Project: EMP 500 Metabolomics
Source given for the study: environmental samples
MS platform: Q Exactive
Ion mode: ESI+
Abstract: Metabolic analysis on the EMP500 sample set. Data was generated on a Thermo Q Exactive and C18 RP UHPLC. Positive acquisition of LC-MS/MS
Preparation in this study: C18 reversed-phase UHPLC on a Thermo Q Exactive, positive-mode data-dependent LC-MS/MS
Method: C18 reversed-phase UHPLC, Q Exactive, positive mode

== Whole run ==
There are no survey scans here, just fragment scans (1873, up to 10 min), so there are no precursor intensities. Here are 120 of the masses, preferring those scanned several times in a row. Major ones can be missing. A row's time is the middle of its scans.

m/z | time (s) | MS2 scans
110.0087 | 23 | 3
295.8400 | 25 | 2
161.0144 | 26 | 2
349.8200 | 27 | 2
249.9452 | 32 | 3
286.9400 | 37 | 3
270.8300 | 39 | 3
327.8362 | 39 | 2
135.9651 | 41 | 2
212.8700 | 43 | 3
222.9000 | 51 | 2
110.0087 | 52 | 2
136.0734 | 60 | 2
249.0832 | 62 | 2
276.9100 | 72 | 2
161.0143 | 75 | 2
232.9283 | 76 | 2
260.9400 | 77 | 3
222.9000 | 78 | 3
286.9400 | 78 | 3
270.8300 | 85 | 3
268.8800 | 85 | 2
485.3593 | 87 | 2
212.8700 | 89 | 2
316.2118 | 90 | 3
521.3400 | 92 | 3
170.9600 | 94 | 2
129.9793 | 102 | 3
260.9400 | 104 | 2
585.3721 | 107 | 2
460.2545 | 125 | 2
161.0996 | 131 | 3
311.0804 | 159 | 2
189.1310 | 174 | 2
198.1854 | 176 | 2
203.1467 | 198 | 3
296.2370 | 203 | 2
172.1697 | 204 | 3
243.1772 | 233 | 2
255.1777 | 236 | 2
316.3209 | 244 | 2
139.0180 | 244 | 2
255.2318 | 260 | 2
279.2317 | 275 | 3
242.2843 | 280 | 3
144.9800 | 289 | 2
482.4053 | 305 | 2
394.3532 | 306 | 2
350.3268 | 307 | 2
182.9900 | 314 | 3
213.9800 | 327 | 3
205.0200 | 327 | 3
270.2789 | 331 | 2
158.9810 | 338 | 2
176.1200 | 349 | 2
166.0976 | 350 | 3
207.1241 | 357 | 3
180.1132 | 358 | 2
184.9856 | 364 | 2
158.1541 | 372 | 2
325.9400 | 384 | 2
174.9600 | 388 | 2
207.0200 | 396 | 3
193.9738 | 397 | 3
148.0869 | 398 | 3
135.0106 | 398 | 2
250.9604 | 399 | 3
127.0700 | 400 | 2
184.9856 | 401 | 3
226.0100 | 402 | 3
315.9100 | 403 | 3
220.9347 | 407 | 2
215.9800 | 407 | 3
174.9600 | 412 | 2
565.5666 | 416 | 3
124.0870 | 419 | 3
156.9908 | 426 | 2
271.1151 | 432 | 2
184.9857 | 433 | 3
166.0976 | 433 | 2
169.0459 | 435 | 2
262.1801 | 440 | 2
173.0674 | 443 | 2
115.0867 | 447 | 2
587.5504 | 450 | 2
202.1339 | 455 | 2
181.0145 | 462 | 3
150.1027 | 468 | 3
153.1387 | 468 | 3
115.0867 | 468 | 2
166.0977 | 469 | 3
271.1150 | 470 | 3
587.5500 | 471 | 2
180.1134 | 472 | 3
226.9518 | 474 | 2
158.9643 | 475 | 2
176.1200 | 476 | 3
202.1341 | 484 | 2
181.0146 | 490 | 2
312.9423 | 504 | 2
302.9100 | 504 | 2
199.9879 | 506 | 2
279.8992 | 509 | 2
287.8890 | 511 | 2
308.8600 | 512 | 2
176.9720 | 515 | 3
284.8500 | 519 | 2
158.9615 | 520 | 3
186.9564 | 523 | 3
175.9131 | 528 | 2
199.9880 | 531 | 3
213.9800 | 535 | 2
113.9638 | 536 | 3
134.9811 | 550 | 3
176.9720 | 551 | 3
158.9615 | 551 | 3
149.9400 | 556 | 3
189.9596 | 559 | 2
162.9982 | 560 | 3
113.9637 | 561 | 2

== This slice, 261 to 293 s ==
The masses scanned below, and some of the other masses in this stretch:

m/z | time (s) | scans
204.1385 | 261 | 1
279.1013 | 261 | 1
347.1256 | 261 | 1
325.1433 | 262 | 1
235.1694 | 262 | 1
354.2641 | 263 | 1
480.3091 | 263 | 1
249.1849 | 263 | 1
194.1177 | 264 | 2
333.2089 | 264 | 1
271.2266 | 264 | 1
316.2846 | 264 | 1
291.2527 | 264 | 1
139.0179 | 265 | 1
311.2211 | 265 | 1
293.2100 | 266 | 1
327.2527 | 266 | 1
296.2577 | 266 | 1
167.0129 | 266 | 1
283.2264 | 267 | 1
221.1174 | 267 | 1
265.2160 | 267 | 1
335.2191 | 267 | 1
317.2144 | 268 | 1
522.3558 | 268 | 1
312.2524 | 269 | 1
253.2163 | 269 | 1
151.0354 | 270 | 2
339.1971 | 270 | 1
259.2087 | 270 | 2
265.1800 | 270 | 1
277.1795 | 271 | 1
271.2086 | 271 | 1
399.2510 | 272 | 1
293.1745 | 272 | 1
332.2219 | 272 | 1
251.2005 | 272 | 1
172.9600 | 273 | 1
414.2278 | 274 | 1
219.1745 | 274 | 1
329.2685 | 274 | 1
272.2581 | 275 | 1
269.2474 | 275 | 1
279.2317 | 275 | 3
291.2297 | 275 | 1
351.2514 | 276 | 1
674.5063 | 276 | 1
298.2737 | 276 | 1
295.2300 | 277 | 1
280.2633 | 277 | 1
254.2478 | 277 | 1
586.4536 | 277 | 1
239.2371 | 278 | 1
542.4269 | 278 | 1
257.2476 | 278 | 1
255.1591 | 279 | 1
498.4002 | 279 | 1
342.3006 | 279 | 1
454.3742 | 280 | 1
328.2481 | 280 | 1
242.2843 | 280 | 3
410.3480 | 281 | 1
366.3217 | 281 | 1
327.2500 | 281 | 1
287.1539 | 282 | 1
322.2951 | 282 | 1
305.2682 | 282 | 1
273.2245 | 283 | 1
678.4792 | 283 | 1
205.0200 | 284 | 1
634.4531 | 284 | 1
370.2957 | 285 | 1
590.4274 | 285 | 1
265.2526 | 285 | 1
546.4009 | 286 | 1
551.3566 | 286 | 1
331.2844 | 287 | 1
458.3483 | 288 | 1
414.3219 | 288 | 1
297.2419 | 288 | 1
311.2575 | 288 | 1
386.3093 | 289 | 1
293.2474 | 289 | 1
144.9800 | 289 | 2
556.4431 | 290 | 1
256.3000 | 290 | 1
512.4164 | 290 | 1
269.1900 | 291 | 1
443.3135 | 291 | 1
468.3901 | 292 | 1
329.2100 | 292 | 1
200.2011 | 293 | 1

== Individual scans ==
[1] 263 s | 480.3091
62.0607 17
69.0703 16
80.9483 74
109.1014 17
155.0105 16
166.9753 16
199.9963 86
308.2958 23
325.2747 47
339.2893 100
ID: lysophosphatidylethanolamine; LPE 18:1; C23H46NO7P; [M+H]+. Double-bond position and branching are not determined.
Fragment ions:
339.2893 C21H39O3+
325.2747 C20H37O3+
308.2958 C20H38NO+
199.9963 C3H7NO7P+
155.0105 C3H8O5P+
109.1014 C8H13+
69.0703 C5H9+
62.0607 C2H8NO+

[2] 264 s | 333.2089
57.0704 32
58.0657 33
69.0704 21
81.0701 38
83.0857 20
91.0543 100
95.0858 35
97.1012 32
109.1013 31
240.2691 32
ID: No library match. No formula scored well. Low-mass fragments fit 109.1013 C8H13+, 97.1012 C7H13+, 95.0858 C7H11+, 91.0543 C7H7+, 83.0857 C6H11+, 81.0701 C6H9+, 69.0704 C5H9+, 58.0657 C3H8N+, 57.0704 C4H9+. Often a marker: 91.0543 (benzyl or tropylium); isomers are possible.

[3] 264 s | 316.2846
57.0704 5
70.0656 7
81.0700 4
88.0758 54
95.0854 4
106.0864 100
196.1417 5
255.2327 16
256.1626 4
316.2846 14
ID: Likely N,N-bis(2-hydroxyethyl)tetradecanamide, CCCCCCCCCCCCCC(=O)N(CCO)CCO or a close isomer (C18H37NO3, [M+H]+). Class: Fatty Acyls.
Fragment ions:
316.2846 C18H38NO3+ precursor
255.2327 C16H31O2+
106.0864 C4H12NO2+
95.0854 C7H11+
88.0758 C4H10NO+
81.0700 C6H9+
70.0656 C4H8N+
57.0704 C4H9+

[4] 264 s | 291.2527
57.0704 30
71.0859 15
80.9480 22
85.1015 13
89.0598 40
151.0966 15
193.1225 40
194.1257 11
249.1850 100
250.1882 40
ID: Composition C16H35O4+; not identified further. Much of the strong signal is not assigned to this ion.

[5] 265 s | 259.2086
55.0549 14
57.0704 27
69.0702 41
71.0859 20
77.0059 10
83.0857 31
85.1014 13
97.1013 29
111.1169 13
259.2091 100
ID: Tentative composition C15H31OS+.
Fragment ions:
259.2091 C15H31OS+ precursor
111.1169 C8H15+
97.1013 C7H13+
85.1014 C6H13+
83.0857 C6H11+
77.0059 C2H5OS+
71.0859 C5H11+
69.0702 C5H9+
57.0704 C4H9+
55.0549 C4H7+
Candidates for C15H30OS [M+H]+, with the chance of each:
1-sulfinylpentadecane, CCCCCCCCCCCCCCC=S=O (0.10)
not listed (0.90)

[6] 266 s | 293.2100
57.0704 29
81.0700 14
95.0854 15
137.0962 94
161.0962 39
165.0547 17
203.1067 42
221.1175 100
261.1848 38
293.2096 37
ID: Tentative composition C16H30NaO3+. This ion alone may not settle the call.

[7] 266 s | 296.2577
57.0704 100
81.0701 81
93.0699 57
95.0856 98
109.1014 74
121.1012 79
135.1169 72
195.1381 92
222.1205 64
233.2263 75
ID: Ion C18H34NO2+, likely [M+NH4]+ of C18H30O2; structure open.
Fragment ions:
233.2263 C17H29+
195.1381 C12H19O2+
135.1169 C10H15+
121.1012 C9H13+
109.1014 C8H13+
95.0856 C7H11+
93.0699 C7H9+
81.0701 C6H9+
57.0704 C4H9+

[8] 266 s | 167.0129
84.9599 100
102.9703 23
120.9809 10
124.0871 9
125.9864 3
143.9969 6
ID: Probably not a sample metabolite as such: calcium adduct ion, CaC5H7N2O2+.

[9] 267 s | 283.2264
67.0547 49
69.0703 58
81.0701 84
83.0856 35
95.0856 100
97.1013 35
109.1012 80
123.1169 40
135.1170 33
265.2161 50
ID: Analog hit: FA 16:1 | [M+H]+ | delta +27.9949 | +CO. 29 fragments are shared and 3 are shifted. Likely C17H30O3, observed as [M+H]+. The scaffold is a hypothesis.
Fragment ions:
265.2161 C17H29O2+
135.1170 C10H15+
123.1169 C9H15+
109.1012 C8H13+
97.1013 C7H13+
95.0856 C7H11+
83.0856 C6H11+
81.0701 C6H9+
69.0703 C5H9+
67.0547 C5H7+

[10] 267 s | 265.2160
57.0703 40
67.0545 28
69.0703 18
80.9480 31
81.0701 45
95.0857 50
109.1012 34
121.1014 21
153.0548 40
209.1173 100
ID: Appears at about the same time as scan 9, and the two masses fit one molecule, C17H30O3, as [M+H]+ there and [M+H-H2O]+ here. So this ion is probably C17H29O2+.
Fragment ions:
121.1014 C9H13+
109.1012 C8H13+
95.0857 C7H11+
81.0701 C6H9+
69.0703 C5H9+
67.0545 C5H7+
57.0703 C4H9+

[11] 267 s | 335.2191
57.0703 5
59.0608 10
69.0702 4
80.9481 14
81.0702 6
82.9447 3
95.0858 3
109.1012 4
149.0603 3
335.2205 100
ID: Composition C18H32NaO4+; not identified further. A better scan would help confirm this.

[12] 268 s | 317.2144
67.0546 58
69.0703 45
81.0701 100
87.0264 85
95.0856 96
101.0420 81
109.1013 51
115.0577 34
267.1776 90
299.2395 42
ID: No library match. Tentative formulas, best first: C17H33O3S+ 0.78. If C17H33O3S+: peaks explained: 267.1776 C16H27OS+, 115.0577 C6H11S+, 109.1013 C8H13+, 101.0420 C5H9S+, 95.0856 C7H11+, 87.0264 C4H7S+, 81.0701 C6H9+, 69.0703 C5H9+, 67.0546 C5H7+.

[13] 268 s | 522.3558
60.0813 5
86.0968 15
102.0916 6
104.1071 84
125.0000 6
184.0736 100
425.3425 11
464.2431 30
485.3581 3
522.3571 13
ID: Lipid: LPC 18:1 (C26H52NO7P, [M+H]+).
Fragment ions:
522.3571 C26H53NO7P+ precursor
184.0736 C5H15NO4P+
125.0000 C2H6O4P+
104.1071 C5H14NO+
102.0916 C5H12NO+
86.0968 C5H12N+
60.0813 C3H10N+

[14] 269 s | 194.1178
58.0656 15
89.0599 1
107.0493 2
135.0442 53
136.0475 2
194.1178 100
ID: Ion C11H16NO2+, likely [M]+ of C11H16NO2; structure open.
Fragment ions:
194.1178 C11H16NO2+ precursor
135.0442 C8H7O2+
107.0493 C7H7O+
58.0656 C3H8N+
Candidates for C11H16NO2 [M]+, with the chance of each:
(4-carboxyphenyl)methyl-trimethylazanium, C[N+](C)(C)Cc1ccc(C(=O)O)cc1 (0.57)
(3-carboxyphenyl)methyl-trimethylazanium, C[N+](C)(C)Cc1cccc(C(=O)O)c1 (0.06)
not listed (0.37)

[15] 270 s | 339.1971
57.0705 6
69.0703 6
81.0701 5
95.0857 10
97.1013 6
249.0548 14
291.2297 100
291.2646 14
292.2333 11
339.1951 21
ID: Tentative composition C22H27O3+. A better scan would help confirm this. Much of the strong signal is not assigned to this ion.

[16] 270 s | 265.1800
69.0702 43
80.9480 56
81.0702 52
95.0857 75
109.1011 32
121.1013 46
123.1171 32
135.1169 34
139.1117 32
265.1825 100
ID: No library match. No formula scored well. Low-mass fragments fit 135.1169 C10H15+, 123.1171 C9H15+, 121.1013 C9H13+, 109.1011 C8H13+, 95.0857 C7H11+, 81.0702 C6H9+, 69.0702 C5H9+.

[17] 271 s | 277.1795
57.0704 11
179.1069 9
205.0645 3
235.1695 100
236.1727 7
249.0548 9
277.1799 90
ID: Ion C17H25O3+, likely [M+H]+ of C17H24O3; structure open.
Fragment ions:
277.1799 C17H25O3+ precursor
235.1695 C15H23O2+
179.1069 C11H15O2+
57.0704 C4H9+
Candidates for C17H24O3 [M+H]+, with the chance of each:
(2,6-ditert-butyl-4-formylphenyl) acetate, CC(=O)Oc1c(C(C)(C)C)cc(C=O)cc1C(C)(C)C (0.37)
(3,6-ditert-butyl-2-formylphenyl) acetate, CC(=O)Oc1c(C(C)(C)C)ccc(C(C)(C)C)c1C=O (0.05)
(2,4-ditert-butyl-6-formylphenyl) acetate, CC(=O)Oc1c(C=O)cc(C(C)(C)C)cc1C(C)(C)C (0.04)
not listed (0.54)

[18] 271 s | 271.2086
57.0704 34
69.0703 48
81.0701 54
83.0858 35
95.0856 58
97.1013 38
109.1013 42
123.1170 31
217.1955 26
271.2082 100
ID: Ion C16H31OS+, likely [M+H]+ of C16H30OS; structure open. A better scan would help confirm this.
Fragment ions:
271.2082 C16H31OS+ precursor
217.1955 C16H25+
123.1170 C9H15+
109.1013 C8H13+
97.1013 C7H13+
95.0856 C7H11+
83.0858 C6H11+
81.0701 C6H9+
69.0703 C5H9+
57.0704 C4H9+

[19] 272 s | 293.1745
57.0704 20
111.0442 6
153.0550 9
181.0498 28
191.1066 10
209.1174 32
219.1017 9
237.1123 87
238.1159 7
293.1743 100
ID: Ion C17H25O4+, likely [M+H]+ of C17H24O4; structure open.
Fragment ions:
293.1743 C17H25O4+ precursor
237.1123 C13H17O4+
219.1017 C13H15O3+
209.1174 C12H17O3+
191.1066 C12H15O2+
181.0498 C9H9O4+
153.0550 C8H9O3+
111.0442 C6H7O2+
57.0704 C4H9+

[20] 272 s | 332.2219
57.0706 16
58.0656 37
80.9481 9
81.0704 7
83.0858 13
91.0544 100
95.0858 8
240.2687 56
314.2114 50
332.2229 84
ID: Tentative composition C20H30NO3+.
Fragment ions:
332.2229 C20H30NO3+ precursor
314.2114 C20H28NO2+
95.0858 C7H11+
91.0544 C7H7+
83.0858 C6H11+
81.0704 C6H9+
58.0656 C3H8N+
57.0706 C4H9+

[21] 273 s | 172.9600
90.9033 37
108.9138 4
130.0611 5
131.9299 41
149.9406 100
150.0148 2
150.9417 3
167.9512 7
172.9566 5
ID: Likely inorganic or metal-containing ion.

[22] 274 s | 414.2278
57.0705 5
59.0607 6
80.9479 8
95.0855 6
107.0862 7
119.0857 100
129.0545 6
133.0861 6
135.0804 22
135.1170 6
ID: Tentative composition C24H32NO5+.
Fragment ions:
135.1170 C10H15+
135.0804 C9H11O+
129.0545 C6H9O3+
119.0857 C9H11+
107.0862 C8H11+
95.0855 C7H11+
57.0705 C4H9+

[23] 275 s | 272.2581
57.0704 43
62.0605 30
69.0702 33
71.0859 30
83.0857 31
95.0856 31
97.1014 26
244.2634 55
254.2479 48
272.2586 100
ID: Fragments are those of a N-acylethanolamine. Mass fits NAE 14:0, C16H33NO2, as [M+H]+.
Fragment ions:
272.2586 C16H34NO2+ precursor
254.2479 C16H32NO+
244.2634 C15H34NO+
97.1014 C7H13+
95.0856 C7H11+
83.0857 C6H11+
71.0859 C5H11+
69.0702 C5H9+
62.0605 C2H8NO+
57.0704 C4H9+

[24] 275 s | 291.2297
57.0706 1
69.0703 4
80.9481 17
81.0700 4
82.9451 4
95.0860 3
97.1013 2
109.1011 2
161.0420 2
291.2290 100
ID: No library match. No formula scored well. Low-mass fragments fit 109.1011 C8H13+, 97.1013 C7H13+, 95.0860 C7H11+, 81.0700 C6H9+, 69.0703 C5H9+, 57.0706 C4H9+.

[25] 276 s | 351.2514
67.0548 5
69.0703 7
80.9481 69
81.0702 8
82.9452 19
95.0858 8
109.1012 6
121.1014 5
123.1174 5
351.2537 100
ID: Tentative composition C21H35O4+. A better scan would help confirm this.

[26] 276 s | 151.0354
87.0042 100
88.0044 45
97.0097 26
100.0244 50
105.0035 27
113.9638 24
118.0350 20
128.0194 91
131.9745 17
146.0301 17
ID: Probably not a sample metabolite as such: magnesium adduct ion, MgC5H7N2O2+.

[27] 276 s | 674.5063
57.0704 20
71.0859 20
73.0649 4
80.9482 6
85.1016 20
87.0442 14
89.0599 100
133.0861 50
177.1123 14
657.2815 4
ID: Tentatively CCCCCCCCCCCOCCOCCOCCOCCOCCOCCOCCOCCOCCOCCOCCO or a related isomer (C33H68O12, [M+NH4]+). Class: Organooxygen compounds.
Fragment ions:
177.1123 C8H17O4+
133.0861 C6H13O3+
89.0599 C4H9O2+
87.0442 C4H7O2+
85.1016 C6H13+
73.0649 C4H9O+
71.0859 C5H11+
57.0704 C4H9+

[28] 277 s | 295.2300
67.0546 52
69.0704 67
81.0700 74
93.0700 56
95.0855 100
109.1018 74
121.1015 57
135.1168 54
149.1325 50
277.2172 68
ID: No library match. No formula scored well. Low-mass fragments fit 95.0855 C7H11+, 93.0700 C7H9+, 81.0700 C6H9+, 69.0704 C5H9+, 67.0546 C5H7+.

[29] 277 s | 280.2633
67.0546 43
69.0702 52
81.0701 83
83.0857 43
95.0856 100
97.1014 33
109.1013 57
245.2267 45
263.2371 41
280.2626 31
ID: Tentatively the lipid FA 18:2 amide (C18H33NO, [M+H]+).
Fragment ions:
280.2626 C18H34NO+ precursor
263.2371 C18H31O+
245.2267 C18H29+
109.1013 C8H13+
97.1014 C7H13+
95.0856 C7H11+
83.0857 C6H11+
81.0701 C6H9+
69.0702 C5H9+
67.0546 C5H7+

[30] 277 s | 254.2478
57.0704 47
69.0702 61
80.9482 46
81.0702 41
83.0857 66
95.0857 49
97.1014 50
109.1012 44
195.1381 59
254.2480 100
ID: Comes out with scan 23, and together they fit one molecule, C16H33NO2, as [M+H]+ there and [M+H-H2O]+ here. So this ion is probably C16H32NO+.
Fragment ions:
254.2480 C16H32NO+ precursor
109.1012 C8H13+
97.1014 C7H13+
95.0857 C7H11+
83.0857 C6H11+
81.0702 C6H9+
69.0702 C5H9+
57.0704 C4H9+

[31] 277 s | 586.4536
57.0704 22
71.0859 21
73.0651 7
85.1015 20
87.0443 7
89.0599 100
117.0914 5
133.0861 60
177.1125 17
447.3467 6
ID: Tentatively CCCCCCCCCCCOCCOCCOCCOCCOCCOCCOCCOCCOCCO or a related isomer (C29H60O10, [M+NH4]+). Class: Organooxygen compounds.
Fragment ions:
177.1125 C8H17O4+
133.0861 C6H13O3+
117.0914 C6H13O2+
89.0599 C4H9O2+
87.0443 C4H7O2+
85.1015 C6H13+
73.0651 C4H9O+
71.0859 C5H11+
57.0704 C4H9+

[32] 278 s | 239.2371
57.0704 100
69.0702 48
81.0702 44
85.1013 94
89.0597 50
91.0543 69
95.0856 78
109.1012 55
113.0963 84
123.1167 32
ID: Composition C16H31O+; not identified further.
Fragment ions:
123.1167 C9H15+
113.0963 C7H13O+
109.1012 C8H13+
95.0856 C7H11+
85.1013 C6H13+
81.0702 C6H9+
69.0702 C5H9+
57.0704 C4H9+

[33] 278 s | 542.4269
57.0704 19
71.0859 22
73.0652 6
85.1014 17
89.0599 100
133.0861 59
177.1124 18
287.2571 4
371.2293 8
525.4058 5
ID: Tentatively CCCCCCCCCCCOCCOCCOCCOCCOCCOCCOCCOCCO or a related isomer (C27H56O9, [M+NH4]+). Class: Organooxygen compounds.
Fragment ions:
371.2293 C16H35O9+
177.1124 C8H17O4+
133.0861 C6H13O3+
89.0599 C4H9O2+
85.1014 C6H13+
73.0652 C4H9O+
71.0859 C5H11+
57.0704 C4H9+

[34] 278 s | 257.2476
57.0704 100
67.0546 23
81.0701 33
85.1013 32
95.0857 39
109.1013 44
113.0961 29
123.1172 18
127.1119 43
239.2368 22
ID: Ion C16H33O2+, likely [M+H]+ of C16H32O2; structure open.
Fragment ions:
239.2368 C16H31O+
127.1119 C8H15O+
123.1172 C9H15+
113.0961 C7H13O+
109.1013 C8H13+
95.0857 C7H11+
85.1013 C6H13+
81.0701 C6H9+
67.0546 C5H7+
57.0704 C4H9+

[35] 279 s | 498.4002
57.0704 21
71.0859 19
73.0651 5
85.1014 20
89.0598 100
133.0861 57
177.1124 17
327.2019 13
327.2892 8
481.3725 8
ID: Tentatively CCCCCCCCCCCOCCOCCOCCOCCOCCOCCOCCO or a related isomer (C25H52O8, [M+NH4]+). Class: Organooxygen compounds.
Fragment ions:
481.3725 C25H53O8+
327.2019 C14H31O8+
177.1124 C8H17O4+
133.0861 C6H13O3+
89.0598 C4H9O2+
85.1014 C6H13+
73.0651 C4H9O+
71.0859 C5H11+
57.0704 C4H9+

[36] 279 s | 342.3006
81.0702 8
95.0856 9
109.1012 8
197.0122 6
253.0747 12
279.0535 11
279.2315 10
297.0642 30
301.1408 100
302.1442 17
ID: Composition C20H40NO3+; not identified further. A better scan would help confirm this. Much of the strong signal is not assigned to this ion.

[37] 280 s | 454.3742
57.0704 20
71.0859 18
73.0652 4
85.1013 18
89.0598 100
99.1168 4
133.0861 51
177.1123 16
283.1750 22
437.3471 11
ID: Tentatively CCCCCCCCCCCOCCOCCOCCOCCOCCOCCO or a related isomer (C23H48O7, [M+NH4]+). Class: Organooxygen compounds.
Fragment ions:
437.3471 C23H49O7+
283.1750 C12H27O7+
177.1123 C8H17O4+
133.0861 C6H13O3+
89.0598 C4H9O2+
85.1013 C6H13+
71.0859 C5H11+
57.0704 C4H9+

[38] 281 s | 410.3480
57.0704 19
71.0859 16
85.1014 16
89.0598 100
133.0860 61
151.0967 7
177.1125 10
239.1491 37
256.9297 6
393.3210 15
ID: Tentatively 2-[2-[2-[2-(2-undecoxyethoxy)ethoxy]ethoxy]ethoxy]ethanol, CCCCCCCCCCCOCCOCCOCCOCCOCCO or a related isomer (C21H44O6, [M+NH4]+). Class: Organooxygen compounds.
Fragment ions:
393.3210 C21H45O6+
239.1491 C10H23O6+
151.0967 C6H15O4+
85.1014 C6H13+
71.0859 C5H11+
57.0704 C4H9+

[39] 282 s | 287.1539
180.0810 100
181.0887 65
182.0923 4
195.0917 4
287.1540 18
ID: Ion C20H19N2+, likely [M+H]+ of C20H18N2; structure open.
Fragment ions:
287.1540 C20H19N2+ precursor
181.0887 C13H11N+•
180.0810 C13H10N+

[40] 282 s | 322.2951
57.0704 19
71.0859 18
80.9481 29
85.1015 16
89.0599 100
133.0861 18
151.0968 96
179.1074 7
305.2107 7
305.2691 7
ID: Likely 2-[2-(2-undecoxyethoxy)ethoxy]ethanol, CCCCCCCCCCCOCCOCCOCCO or a close isomer (C17H36O4, [M+NH4]+).
Fragment ions:
305.2691 C17H37O4+
151.0968 C6H15O4+
85.1015 C6H13+
71.0859 C5H11+
57.0704 C4H9+

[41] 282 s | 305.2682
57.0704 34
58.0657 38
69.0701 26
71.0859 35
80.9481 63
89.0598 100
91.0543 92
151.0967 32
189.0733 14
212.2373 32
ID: Appears at about the same time as scan 40, and the two masses fit one molecule, C17H36O4, as [M+NH4]+ there and [M+H]+ here. Tentatively 2-[2-(2-undecoxyethoxy)ethoxy]ethanol, CCCCCCCCCCCOCCOCCOCCO or a related isomer (C17H36O4, [M+H]+). Class: Organooxygen compounds.
Fragment ions:
151.0967 C6H15O4+
91.0543 C7H7+
71.0859 C5H11+
69.0701 C5H9+
57.0704 C4H9+

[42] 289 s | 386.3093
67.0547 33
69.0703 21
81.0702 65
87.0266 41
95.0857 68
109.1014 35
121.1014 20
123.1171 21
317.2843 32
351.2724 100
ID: Formula C22H43NO2S ([M+H]+), rings plus double bonds: 2. No structure assigned.
Fragment ions:
351.2724 C22H39OS+
317.2843 C22H37O+
123.1171 C9H15+
121.1014 C9H13+
109.1014 C8H13+
95.0857 C7H11+
87.0266 C4H7S+
81.0702 C6H9+
69.0703 C5H9+
67.0547 C5H7+

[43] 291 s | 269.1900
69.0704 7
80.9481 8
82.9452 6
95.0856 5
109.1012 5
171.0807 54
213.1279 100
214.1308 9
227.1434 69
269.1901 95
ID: Composition C19H25O+; not identified further.
Fragment ions:
269.1901 C19H25O+ precursor
227.1434 C16H19O+
213.1279 C15H17O+
171.0807 C12H11O+
109.1012 C8H13+
95.0856 C7H11+
69.0704 C5H9+

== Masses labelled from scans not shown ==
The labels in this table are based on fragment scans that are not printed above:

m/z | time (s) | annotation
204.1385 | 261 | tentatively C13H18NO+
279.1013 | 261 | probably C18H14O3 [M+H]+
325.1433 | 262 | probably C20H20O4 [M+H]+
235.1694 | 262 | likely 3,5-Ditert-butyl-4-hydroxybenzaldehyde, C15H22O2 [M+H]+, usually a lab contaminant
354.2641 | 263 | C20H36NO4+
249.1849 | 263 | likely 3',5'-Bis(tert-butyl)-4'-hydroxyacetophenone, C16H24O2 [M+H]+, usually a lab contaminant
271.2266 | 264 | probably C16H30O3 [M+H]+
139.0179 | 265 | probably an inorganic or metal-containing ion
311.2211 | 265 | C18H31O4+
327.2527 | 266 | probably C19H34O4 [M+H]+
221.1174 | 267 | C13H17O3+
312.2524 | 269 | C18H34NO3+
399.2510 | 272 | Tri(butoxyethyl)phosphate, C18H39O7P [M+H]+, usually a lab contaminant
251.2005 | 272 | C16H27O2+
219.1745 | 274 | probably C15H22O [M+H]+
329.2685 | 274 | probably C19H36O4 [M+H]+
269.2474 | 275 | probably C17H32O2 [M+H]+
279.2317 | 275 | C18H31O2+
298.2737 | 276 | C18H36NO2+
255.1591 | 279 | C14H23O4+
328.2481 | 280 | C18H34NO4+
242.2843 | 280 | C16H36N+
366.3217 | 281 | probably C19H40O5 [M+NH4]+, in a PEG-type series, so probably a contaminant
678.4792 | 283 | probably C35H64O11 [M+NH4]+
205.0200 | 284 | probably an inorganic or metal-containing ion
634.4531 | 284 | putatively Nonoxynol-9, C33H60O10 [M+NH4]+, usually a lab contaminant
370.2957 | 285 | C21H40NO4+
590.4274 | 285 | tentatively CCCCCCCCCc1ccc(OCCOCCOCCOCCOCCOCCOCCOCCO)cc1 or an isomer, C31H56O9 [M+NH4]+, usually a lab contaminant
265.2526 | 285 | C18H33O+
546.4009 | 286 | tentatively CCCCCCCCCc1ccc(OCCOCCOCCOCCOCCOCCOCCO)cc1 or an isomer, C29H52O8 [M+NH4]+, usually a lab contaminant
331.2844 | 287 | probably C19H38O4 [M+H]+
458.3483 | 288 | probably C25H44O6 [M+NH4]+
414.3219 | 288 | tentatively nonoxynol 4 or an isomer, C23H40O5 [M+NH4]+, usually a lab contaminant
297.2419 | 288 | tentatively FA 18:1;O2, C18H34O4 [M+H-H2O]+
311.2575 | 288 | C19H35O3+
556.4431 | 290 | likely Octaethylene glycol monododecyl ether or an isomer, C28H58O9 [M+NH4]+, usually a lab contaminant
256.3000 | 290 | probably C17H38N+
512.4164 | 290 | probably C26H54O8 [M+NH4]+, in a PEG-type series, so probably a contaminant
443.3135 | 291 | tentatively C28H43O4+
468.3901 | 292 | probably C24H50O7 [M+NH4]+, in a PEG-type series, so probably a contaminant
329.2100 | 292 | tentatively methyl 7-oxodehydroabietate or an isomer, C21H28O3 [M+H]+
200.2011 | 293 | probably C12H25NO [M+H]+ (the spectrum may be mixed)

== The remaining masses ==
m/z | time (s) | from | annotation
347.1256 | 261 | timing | probably [M+Na]+ of the molecule that gives 325.1433 (C20H20O4)
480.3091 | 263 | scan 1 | LPE 18:1, C23H46NO7P [M+H]+
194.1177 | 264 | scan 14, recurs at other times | probably C11H16NO2 [M]+ (perhaps background, or a peak's tail)
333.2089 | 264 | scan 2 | unassigned
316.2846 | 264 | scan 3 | likely N,N-bis(2-hydroxyethyl)tetradecanamide or an isomer, C18H37NO3 [M+H]+, usually a lab contaminant
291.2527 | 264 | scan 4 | probably C16H35O4+ (the spectrum may be mixed)
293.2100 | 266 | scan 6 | tentatively C16H30NaO3+
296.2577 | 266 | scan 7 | probably C18H30O2 [M+NH4]+
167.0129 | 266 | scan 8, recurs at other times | probably a calcium adduct ion (perhaps background, or a peak's tail)
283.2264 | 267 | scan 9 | probably C17H30O3 [M+H]+
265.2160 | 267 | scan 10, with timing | probably [M+H-H2O]+ of the molecule that gives 283.2264 (C17H30O3)
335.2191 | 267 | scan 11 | probably C18H32NaO4+
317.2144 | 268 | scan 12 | unassigned
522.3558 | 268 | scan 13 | LPC 18:1, C26H52NO7P [M+H]+
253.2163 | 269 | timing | probably [M+H-H2O]+ of the molecule that gives 271.2266 (C16H30O3)
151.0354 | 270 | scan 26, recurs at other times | probably a magnesium adduct ion (perhaps background, or a peak's tail)
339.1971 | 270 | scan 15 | tentatively C22H27O3+ (the spectrum may be mixed)
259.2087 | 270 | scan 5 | tentatively C15H31OS+
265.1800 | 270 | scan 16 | unassigned
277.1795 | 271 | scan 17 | probably C17H24O3 [M+H]+
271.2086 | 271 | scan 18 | probably C16H30OS [M+H]+
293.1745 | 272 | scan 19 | probably C17H24O4 [M+H]+
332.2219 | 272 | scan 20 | tentatively C20H30NO3+
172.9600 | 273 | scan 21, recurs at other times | probably an inorganic or metal-containing ion (perhaps background, or a peak's tail)
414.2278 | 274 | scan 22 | tentatively C24H32NO5+
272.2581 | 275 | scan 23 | NAE 14:0, C16H33NO2 [M+H]+
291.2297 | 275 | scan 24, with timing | probably [M+Na]+ of the molecule that gives 269.2474 (C17H32O2)
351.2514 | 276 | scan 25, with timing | tentatively C21H35O4+, though it may just be [M+Na]+ of the molecule that gives 329.2685 (C19H36O4)
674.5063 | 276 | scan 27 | tentatively CCCCCCCCCCCOCCOCCOCCOCCOCCOCCOCCOCCOCCOCCOCCO or an isomer, C33H68O12 [M+NH4]+, usually a lab contaminant
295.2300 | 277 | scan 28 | unassigned
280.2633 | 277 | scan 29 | tentatively FA 18:2 amide, C18H33NO [M+H]+
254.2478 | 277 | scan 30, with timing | probably [M+H-H2O]+ of the molecule that gives 272.2581 (NAE 14:0)
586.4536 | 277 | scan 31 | tentatively CCCCCCCCCCCOCCOCCOCCOCCOCCOCCOCCOCCOCCO or an isomer, C29H60O10 [M+NH4]+, usually a lab contaminant
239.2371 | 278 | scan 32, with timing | probably [M+H-H2O]+ of the molecule that gives 257.2476 (C16H32O2)
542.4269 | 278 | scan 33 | tentatively CCCCCCCCCCCOCCOCCOCCOCCOCCOCCOCCOCCO or an isomer, C27H56O9 [M+NH4]+, usually a lab contaminant
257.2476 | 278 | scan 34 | probably C16H32O2 [M+H]+
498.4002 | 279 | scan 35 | tentatively CCCCCCCCCCCOCCOCCOCCOCCOCCOCCOCCO or an isomer, C25H52O8 [M+NH4]+, usually a lab contaminant
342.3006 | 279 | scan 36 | probably C20H40NO3+ (the spectrum may be mixed)
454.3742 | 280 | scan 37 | tentatively CCCCCCCCCCCOCCOCCOCCOCCOCCOCCO or an isomer, C23H48O7 [M+NH4]+, usually a lab contaminant
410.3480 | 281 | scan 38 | tentatively 2-[2-[2-[2-(2-undecoxyethoxy)ethoxy]ethoxy]ethoxy]ethanol or an isomer, C21H44O6 [M+NH4]+, usually a lab contaminant
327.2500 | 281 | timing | probably [M+Na]+ of the molecule that gives 322.2951 (likely 2-[2-(2-undecoxyethoxy)ethoxy]ethanol or an isomer), usually a lab contaminant
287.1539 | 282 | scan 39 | probably C20H18N2 [M+H]+
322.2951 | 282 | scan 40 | likely 2-[2-(2-undecoxyethoxy)ethoxy]ethanol or an isomer, C17H36O4 [M+NH4]+, usually a lab contaminant
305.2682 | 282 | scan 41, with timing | probably [M+H]+ of the molecule that gives 322.2951 (likely 2-[2-(2-undecoxyethoxy)ethoxy]ethanol or an isomer), usually a lab contaminant
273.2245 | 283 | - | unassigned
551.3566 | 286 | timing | probably [M+Na]+ of the molecule that gives 546.4009 (tentatively CCCCCCCCCc1ccc(OCCOCCOCCOCCOCCOCCOCCO)cc1 or an isomer), usually a lab contaminant
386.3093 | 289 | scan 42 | probably C22H43NO2S [M+H]+
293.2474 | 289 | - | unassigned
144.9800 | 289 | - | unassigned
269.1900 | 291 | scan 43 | C19H25O+

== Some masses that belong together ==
- At 262 s, 2 masses probably come from one molecule, C20H20O4: 325.1433 [M+H]+ and 347.1256 [M+Na]+.
- At 264 s, 2 masses probably come from one molecule, C16H30O3: 271.2266 [M+H]+ and 253.2163 [M+H-H2O]+.
- At 267 s, 2 masses probably come from one molecule, C17H30O3: 283.2264 [M+H]+ and 265.2160 [M+H-H2O]+.
- At 275 s, 2 masses probably come from one molecule, NAE 14:0 (C16H33NO2): 272.2581 [M+H]+ and 254.2478 [M+H-H2O]+.
- At 275 s, 2 masses probably come from one molecule, C17H32O2: 269.2474 [M+H]+ and 291.2297 [M+Na]+.
- At 278 s, 2 masses probably come from one molecule, C16H32O2: 257.2476 [M+H]+ and 239.2371 [M+H-H2O]+.
- At 282 s, 3 masses probably come from one molecule, likely 2-[2-(2-undecoxyethoxy)ethoxy]ethanol or an isomer (C17H36O4), usually a lab contaminant: 322.2951 [M+NH4]+, 305.2682 [M+H]+ and 327.2500 [M+Na]+.
- At 286 s, 2 masses probably come from one molecule, tentatively CCCCCCCCCc1ccc(OCCOCCOCCOCCOCCOCCOCCO)cc1 or an isomer (C29H52O8), usually a lab contaminant: 546.4009 [M+NH4]+ and 551.3566 [M+Na]+.